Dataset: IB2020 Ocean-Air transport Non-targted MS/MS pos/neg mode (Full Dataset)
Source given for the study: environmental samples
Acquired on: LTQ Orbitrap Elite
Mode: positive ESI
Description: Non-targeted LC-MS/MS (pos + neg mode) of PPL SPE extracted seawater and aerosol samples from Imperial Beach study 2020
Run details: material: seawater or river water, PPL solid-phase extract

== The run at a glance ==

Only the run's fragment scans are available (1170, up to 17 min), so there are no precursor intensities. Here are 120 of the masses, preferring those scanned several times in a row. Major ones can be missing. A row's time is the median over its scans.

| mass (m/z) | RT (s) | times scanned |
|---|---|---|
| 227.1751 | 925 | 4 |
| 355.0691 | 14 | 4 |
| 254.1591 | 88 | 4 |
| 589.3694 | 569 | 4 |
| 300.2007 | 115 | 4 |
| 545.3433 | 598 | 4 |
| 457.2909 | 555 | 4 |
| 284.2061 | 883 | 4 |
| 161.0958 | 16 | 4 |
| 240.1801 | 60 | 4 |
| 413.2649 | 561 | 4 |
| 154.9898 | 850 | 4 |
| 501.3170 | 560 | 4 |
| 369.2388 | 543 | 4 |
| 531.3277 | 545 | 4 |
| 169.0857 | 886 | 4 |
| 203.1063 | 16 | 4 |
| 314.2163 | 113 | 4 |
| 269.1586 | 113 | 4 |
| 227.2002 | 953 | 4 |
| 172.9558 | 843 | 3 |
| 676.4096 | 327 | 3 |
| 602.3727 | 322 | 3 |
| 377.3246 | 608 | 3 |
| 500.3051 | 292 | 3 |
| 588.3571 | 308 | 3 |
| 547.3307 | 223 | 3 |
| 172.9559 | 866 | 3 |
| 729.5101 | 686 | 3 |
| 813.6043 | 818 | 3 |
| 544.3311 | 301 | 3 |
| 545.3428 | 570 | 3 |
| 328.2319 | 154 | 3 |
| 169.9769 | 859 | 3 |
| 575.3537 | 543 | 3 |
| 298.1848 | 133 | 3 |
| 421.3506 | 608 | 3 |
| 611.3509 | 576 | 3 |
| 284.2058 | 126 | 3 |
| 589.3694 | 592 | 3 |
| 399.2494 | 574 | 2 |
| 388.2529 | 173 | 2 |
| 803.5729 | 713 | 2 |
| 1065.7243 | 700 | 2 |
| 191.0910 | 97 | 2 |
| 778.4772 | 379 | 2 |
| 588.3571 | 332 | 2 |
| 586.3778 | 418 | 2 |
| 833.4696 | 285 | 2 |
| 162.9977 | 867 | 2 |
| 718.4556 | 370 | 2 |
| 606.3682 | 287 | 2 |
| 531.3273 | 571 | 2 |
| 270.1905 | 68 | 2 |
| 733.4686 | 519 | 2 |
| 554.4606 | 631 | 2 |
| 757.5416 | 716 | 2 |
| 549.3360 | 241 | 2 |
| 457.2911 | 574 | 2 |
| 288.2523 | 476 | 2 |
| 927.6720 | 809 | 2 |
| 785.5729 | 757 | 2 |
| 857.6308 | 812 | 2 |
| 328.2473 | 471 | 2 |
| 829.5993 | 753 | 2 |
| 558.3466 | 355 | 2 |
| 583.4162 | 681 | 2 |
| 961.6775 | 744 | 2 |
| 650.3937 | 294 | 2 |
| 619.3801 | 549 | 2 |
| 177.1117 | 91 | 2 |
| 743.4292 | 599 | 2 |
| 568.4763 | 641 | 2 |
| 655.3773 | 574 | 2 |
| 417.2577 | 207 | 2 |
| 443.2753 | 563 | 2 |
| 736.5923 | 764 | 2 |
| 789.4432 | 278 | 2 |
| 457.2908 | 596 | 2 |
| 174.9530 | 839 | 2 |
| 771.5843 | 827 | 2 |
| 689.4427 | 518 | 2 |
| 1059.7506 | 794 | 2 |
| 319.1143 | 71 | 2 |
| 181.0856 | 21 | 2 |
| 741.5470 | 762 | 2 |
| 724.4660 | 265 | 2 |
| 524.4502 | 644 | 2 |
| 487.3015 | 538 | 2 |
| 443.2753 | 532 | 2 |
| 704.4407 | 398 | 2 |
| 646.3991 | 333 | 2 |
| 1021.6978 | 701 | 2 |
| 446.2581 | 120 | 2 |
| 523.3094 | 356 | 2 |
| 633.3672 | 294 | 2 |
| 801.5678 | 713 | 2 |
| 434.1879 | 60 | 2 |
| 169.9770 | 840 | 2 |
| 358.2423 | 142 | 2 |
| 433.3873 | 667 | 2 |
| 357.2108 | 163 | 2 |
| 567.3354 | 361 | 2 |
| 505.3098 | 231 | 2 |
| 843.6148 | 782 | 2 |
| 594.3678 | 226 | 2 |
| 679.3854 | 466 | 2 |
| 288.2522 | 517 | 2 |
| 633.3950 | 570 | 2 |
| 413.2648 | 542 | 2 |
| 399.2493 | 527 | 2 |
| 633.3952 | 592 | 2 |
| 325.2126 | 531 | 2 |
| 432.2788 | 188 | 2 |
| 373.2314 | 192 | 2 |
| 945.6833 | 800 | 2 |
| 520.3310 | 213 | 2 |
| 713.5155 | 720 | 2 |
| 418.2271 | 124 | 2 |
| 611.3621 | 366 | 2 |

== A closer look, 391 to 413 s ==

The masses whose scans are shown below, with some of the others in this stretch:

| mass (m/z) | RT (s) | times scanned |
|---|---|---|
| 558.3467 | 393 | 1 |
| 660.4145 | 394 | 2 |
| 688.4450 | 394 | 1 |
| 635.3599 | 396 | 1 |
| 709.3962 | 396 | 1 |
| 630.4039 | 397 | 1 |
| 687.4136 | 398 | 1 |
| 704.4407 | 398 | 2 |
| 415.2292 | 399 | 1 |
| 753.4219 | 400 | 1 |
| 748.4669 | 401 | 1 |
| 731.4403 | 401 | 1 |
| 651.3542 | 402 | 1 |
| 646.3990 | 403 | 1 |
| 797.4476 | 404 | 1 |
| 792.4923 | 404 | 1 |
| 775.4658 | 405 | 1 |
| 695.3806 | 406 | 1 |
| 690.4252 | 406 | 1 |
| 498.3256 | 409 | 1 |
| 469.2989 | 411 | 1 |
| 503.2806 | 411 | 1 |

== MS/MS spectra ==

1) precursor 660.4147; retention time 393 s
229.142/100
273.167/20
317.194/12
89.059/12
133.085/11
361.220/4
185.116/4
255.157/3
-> Likely formula C30H58O14 ([M+NH4]+, ion C30H62NO14+). (p = 0.98).
Structure candidates for C30H58O14 [M+NH4]+, most likely first: O=C(CCCCCCCCC(=O)OCCOCCOCCOCCOCCO)OCCOCCOCCOCCOCCO (in silico) (11%); O=C(O)CCCCCCCCC(=O)OCCOCCOCCOCCOCCOCCOCCOCCOCCOCCO (in silico) (5%); not listed (84%)
Annotated peaks: m/z 89.059 C4H9O2+; m/z 133.085 C6H13O3+; m/z 229.142 C12H21O4+; m/z 273.167 C14H25O5+; m/z 317.194 C16H29O6+; m/z 361.220 C18H33O7+

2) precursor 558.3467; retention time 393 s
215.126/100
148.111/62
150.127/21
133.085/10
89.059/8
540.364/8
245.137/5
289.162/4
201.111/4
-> Ion formula C25H52NO12+; adduct and structure open. (p = 0.95).
Annotated peaks: m/z 89.059 C4H9O2+; m/z 133.085 C6H13O3+; m/z 150.127 C10H16N+; m/z 201.111 C10H17O4+; m/z 215.126 C11H19O4+; m/z 245.137 C12H21O5+; m/z 289.162 C14H25O6+

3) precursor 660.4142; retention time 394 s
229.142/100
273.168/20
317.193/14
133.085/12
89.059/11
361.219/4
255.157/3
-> Likely formula C30H58O14 ([M+NH4]+, ion C30H62NO14+). (p = 0.99).
Structure candidates for C30H58O14 [M+NH4]+, most likely first: O=C(CCCCCCCCC(=O)OCCOCCOCCOCCOCCO)OCCOCCOCCOCCOCCO (in silico) (11%); O=C(O)CCCCCCCCC(=O)OCCOCCOCCOCCOCCOCCOCCOCCOCCOCCO (in silico) (5%); not listed (84%)
Annotated peaks: m/z 89.059 C4H9O2+; m/z 133.085 C6H13O3+; m/z 229.142 C12H21O4+; m/z 273.168 C14H25O5+; m/z 317.193 C16H29O6+; m/z 361.219 C18H33O7+

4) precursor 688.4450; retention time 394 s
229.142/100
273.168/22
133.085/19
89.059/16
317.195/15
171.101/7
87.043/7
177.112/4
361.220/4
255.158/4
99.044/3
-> Likely formula C32H62O14 ([M+NH4]+, ion C32H66NO14+). (p = 0.98). Likely class: Fatty Acyls.
Annotated peaks: m/z 87.043 C4H7O2+; m/z 89.059 C4H9O2+; m/z 133.085 C6H13O3+; m/z 171.101 C9H15O3+; m/z 177.112 C8H17O4+; m/z 229.142 C12H21O4+; m/z 273.168 C14H25O5+; m/z 317.195 C16H29O6+

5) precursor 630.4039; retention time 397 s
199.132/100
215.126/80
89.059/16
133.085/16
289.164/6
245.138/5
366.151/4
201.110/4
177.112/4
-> Likely formula C29H56O13 ([M+NH4]+, ion C29H60NO13+). (p = 0.84).
Annotated peaks: m/z 89.059 C4H9O2+; m/z 133.085 C6H13O3+; m/z 199.132 C11H19O3+; m/z 201.110 C10H17O4+; m/z 215.126 C11H19O4+

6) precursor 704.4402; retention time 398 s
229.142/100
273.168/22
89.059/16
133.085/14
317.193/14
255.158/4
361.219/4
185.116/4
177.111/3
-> Likely formula C32H62O15 ([M+NH4]+, ion C32H66NO15+). (p = 0.94).
Structure candidates for C32H62O15 [M+NH4]+, most likely first: O=C(O)CCCCCCCCC(=O)OCCOCCOCCOCCOCCOCCOCCOCCOCCOCCOCCO (in silico) (12%); O=C(CCCCCCCCC(=O)OCCOCCOCCOCCOCCOCCO)OCCOCCOCCOCCOCCO (in silico) (4%); not listed (84%)
Annotated peaks: m/z 89.059 C4H9O2+; m/z 133.085 C6H13O3+; m/z 229.142 C12H21O4+; m/z 255.158 C14H23O4+; m/z 273.168 C14H25O5+; m/z 317.193 C16H29O6+; m/z 361.219 C18H33O7+

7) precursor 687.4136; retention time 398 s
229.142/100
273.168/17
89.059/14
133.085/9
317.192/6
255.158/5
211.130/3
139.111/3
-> Appears at about the same time as scan 6, and the two masses fit one molecule, C32H62O15, as [M+NH4]+ there and [M+H]+ here. So this ion is probably C32H63O15+.
Annotated peaks: m/z 89.059 C4H9O2+; m/z 133.085 C6H13O3+; m/z 229.142 C12H21O4+; m/z 255.158 C14H23O4+; m/z 273.168 C14H25O5+

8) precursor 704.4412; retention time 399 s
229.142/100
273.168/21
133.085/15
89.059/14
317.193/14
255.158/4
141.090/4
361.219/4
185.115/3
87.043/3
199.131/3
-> Likely formula C32H62O15 ([M+NH4]+, ion C32H66NO15+). (p = 0.94).
Structure candidates for C32H62O15 [M+NH4]+, most likely first: O=C(O)CCCCCCCCC(=O)OCCOCCOCCOCCOCCOCCOCCOCCOCCOCCOCCO (in silico) (12%); O=C(CCCCCCCCC(=O)OCCOCCOCCOCCOCCOCCO)OCCOCCOCCOCCOCCO (in silico) (4%); not listed (84%)
Annotated peaks: m/z 89.059 C4H9O2+; m/z 133.085 C6H13O3+; m/z 141.090 C8H13O2+; m/z 229.142 C12H21O4+; m/z 273.168 C14H25O5+; m/z 317.193 C16H29O6+; m/z 361.219 C18H33O7+

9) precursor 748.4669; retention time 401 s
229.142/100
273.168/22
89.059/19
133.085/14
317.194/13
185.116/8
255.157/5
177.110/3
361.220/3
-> Likely formula C34H66O16 ([M+NH4]+, ion C34H70NO16+). (p = 0.94).
Structure candidates for C34H66O16 [M+NH4]+, most likely first: O=C(O)CCCCCCCCC(=O)OCCOCCOCCOCCOCCOCCOCCOCCOCCOCCOCCOCCO (in silico) (9%); O=C(CCCCCCCCC(=O)OCCOCCOCCOCCOCCOCCO)OCCOCCOCCOCCOCCOCCO (in silico) (7%); not listed (84%)
Annotated peaks: m/z 89.059 C4H9O2+; m/z 133.085 C6H13O3+; m/z 185.116 C10H17O3+; m/z 229.142 C12H21O4+; m/z 255.157 C14H23O4+; m/z 273.168 C14H25O5+; m/z 317.194 C16H29O6+

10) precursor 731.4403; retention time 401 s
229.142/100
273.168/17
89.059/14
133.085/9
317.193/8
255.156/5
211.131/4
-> Appears at about the same time as scan 9, and together they fit one molecule, C34H66O16, as [M+NH4]+ there and [M+H]+ here. That would make the ion C34H67O16+.
Annotated peaks: m/z 89.059 C4H9O2+; m/z 133.085 C6H13O3+; m/z 211.131 C12H19O3+; m/z 229.142 C12H21O4+; m/z 273.168 C14H25O5+; m/z 317.193 C16H29O6+

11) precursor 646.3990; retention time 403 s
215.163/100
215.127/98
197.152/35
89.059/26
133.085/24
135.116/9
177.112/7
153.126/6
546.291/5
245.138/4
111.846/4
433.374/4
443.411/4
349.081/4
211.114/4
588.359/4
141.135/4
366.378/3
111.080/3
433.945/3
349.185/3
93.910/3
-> Likely formula C29H56O14 ([M+NH4]+, ion C29H60NO14+). A better scan would help confirm this. (p = 0.92).
Structure candidates for C29H56O14 [M+NH4]+, most likely first: COC(=O)CCCCCCC(=O)OCCOCCOCCOCCOCCOCCOCCOCCOCCOCCO (in silico) (7%); O=C(O)CCCCCCCC(=O)OCCOCCOCCOCCOCCOCCOCCOCCOCCOCCO (in silico) (3%); not listed (90%)
Annotated peaks: m/z 89.059 C4H9O2+; m/z 133.085 C6H13O3+; m/z 135.116 C10H15+; m/z 153.126 C10H17O+; m/z 177.112 C8H17O4+; m/z 197.152 C12H21O2+; m/z 215.127 C11H19O4+; m/z 215.163 C12H23O3+

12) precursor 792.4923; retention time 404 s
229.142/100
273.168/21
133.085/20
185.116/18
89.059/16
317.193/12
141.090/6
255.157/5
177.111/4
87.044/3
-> Likely formula C36H70O17 ([M+NH4]+, ion C36H74NO17+). (p = 0.80).
Annotated peaks: m/z 89.059 C4H9O2+; m/z 133.085 C6H13O3+; m/z 141.090 C8H13O2+; m/z 185.116 C10H17O3+; m/z 229.142 C12H21O4+; m/z 255.157 C14H23O4+; m/z 273.168 C14H25O5+; m/z 317.193 C16H29O6+

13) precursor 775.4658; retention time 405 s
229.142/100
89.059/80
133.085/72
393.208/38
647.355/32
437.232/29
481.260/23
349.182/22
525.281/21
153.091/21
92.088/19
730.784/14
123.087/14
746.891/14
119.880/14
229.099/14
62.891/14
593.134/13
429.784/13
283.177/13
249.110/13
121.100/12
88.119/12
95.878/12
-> Tentative composition C36H71O17+. This ion alone may not settle the call. (p = 0.80).
Annotated peaks: m/z 89.059 C4H9O2+; m/z 121.100 C9H13+; m/z 133.085 C6H13O3+; m/z 229.099 C18H13+; m/z 229.142 C12H21O4+; m/z 249.110 C14H17O4+; m/z 349.182 C16H29O8+; m/z 393.208 C18H33O9+; m/z 481.260 C22H41O11+

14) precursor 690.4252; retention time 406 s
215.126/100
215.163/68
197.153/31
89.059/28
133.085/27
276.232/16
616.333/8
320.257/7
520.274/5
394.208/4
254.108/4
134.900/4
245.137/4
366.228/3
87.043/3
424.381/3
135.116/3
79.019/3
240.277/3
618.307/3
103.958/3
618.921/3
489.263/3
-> Likely formula C31H60O15 ([M+NH4]+, ion C31H64NO15+). A better scan would help confirm this. (p = 0.93).
Structure candidates for C31H60O15 [M+NH4]+, most likely first: COC(=O)CCCCCCC(=O)OCCOCCOCCOCCOCCOCCOCCOCCOCCOCCOCCO (in silico) (15%); not listed (85%)
Annotated peaks: m/z 89.059 C4H9O2+; m/z 133.085 C6H13O3+; m/z 197.153 C12H21O2+; m/z 215.126 C11H19O4+; m/z 215.163 C12H23O3+; m/z 320.257 C20H34NO2+

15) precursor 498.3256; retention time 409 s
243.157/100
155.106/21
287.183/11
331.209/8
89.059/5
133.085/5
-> Likely formula C23H44O10 ([M+NH4]+, ion C23H48NO10+). (p = 0.84).
Structure candidates for C23H44O10 [M+NH4]+, most likely first: O=C(O)CCCCCCCCCC(=O)OCCOCCOCCOCCOCCOCCO (in silico) (16%); not listed (84%)
Annotated peaks: m/z 89.059 C4H9O2+; m/z 133.085 C6H13O3+; m/z 155.106 C9H15O2+; m/z 243.157 C13H23O4+

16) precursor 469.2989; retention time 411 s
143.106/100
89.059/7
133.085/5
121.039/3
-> Ion formula C22H45O10+; adduct and structure open. (p = 1.00). Likely class: Fatty Acyls.
Annotated peaks: m/z 89.059 C4H9O2+; m/z 133.085 C6H13O3+; m/z 143.106 C8H15O2+

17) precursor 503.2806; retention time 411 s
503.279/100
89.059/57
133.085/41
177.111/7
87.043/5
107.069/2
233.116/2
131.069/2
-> Elutes with scan 15, and together they fit one molecule, C23H44O10, as [M+NH4]+ there and [M+Na]+ here. So this ion is probably C23H44NaO10+.
Annotated peaks: m/z 87.043 C4H7O2+; m/z 89.059 C4H9O2+; m/z 133.085 C6H13O3+; m/z 177.111 C8H17O4+; m/z 503.279 C23H44NaO10+ precursor

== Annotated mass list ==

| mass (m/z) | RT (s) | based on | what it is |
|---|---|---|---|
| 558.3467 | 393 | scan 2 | C25H52NO12+, in a PEG-type series, so probably a contaminant |
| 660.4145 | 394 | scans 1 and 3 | probably C30H58O14 [M+NH4]+, in a PEG-type series, so probably a contaminant |
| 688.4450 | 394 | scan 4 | probably C32H62O14 [M+NH4]+ |
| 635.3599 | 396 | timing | probably [M+Na]+ of the molecule that gives 630.4039 (C29H56O13), in a PEG-type series, so probably a contaminant |
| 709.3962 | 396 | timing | probably [M+Na]+ of the molecule that gives 704.4407 (C32H62O15), in a PEG-type series, so probably a contaminant |
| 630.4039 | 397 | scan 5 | probably C29H56O13 [M+NH4]+, in a PEG-type series, so probably a contaminant |
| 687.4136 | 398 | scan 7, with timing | probably [M+H]+ of the molecule that gives 704.4407 (C32H62O15), in a PEG-type series, so probably a contaminant |
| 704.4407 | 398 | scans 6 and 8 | probably C32H62O15 [M+NH4]+, in a PEG-type series, so probably a contaminant |
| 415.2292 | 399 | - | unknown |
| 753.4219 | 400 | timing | probably [M+Na]+ of the molecule that gives 748.4669 (C34H66O16), in a PEG-type series, so probably a contaminant |
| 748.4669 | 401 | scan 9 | probably C34H66O16 [M+NH4]+, in a PEG-type series, so probably a contaminant |
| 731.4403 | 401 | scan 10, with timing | probably [M+H]+ of the molecule that gives 748.4669 (C34H66O16), in a PEG-type series, so probably a contaminant |
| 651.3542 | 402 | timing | probably [M+Na]+ of the molecule that gives 646.3990 (C29H56O14), in a PEG-type series, so probably a contaminant |
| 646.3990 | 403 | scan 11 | probably C29H56O14 [M+NH4]+, in a PEG-type series, so probably a contaminant |
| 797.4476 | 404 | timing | probably [M+Na]+ of the molecule that gives 792.4923 (C36H70O17), in a PEG-type series, so probably a contaminant |
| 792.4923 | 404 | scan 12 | probably C36H70O17 [M+NH4]+, in a PEG-type series, so probably a contaminant |
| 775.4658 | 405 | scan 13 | tentatively C36H71O17+ |
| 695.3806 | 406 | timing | probably [M+Na]+ of the molecule that gives 690.4252 (C31H60O15), in a PEG-type series, so probably a contaminant |
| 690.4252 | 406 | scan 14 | probably C31H60O15 [M+NH4]+, in a PEG-type series, so probably a contaminant |
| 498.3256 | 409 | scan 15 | probably C23H44O10 [M+NH4]+, in a PEG-type series, so probably a contaminant |
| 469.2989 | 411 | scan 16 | C22H45O10+ |
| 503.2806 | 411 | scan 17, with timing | probably [M+Na]+ of the molecule that gives 498.3256 (C23H44O10), in a PEG-type series, so probably a contaminant |

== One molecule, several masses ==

- At 397 s, 2 masses probably come from one molecule, C29H56O13, in a PEG-type series, so probably a contaminant: 630.4039 [M+NH4]+ and 635.3599 [M+Na]+.
- At 398 s, 3 masses probably come from one molecule, C32H62O15, in a PEG-type series, so probably a contaminant: 704.4407 [M+NH4]+, 687.4136 [M+H]+ and 709.3962 [M+Na]+.
- At 401 s, 3 masses probably come from one molecule, C34H66O16, in a PEG-type series, so probably a contaminant: 748.4669 [M+NH4]+, 731.4403 [M+H]+ and 753.4219 [M+Na]+.
- At 403 s, 2 masses probably come from one molecule, C29H56O14, in a PEG-type series, so probably a contaminant: 646.3990 [M+NH4]+ and 651.3542 [M+Na]+.
- At 404 s, 2 masses probably come from one molecule, C36H70O17, in a PEG-type series, so probably a contaminant: 792.4923 [M+NH4]+ and 797.4476 [M+Na]+.
- At 406 s, 2 masses probably come from one molecule, C31H60O15, in a PEG-type series, so probably a contaminant: 690.4252 [M+NH4]+ and 695.3806 [M+Na]+.
- At 409 s, 2 masses probably come from one molecule, C23H44O10, in a PEG-type series, so probably a contaminant: 498.3256 [M+NH4]+ and 503.2806 [M+Na]+.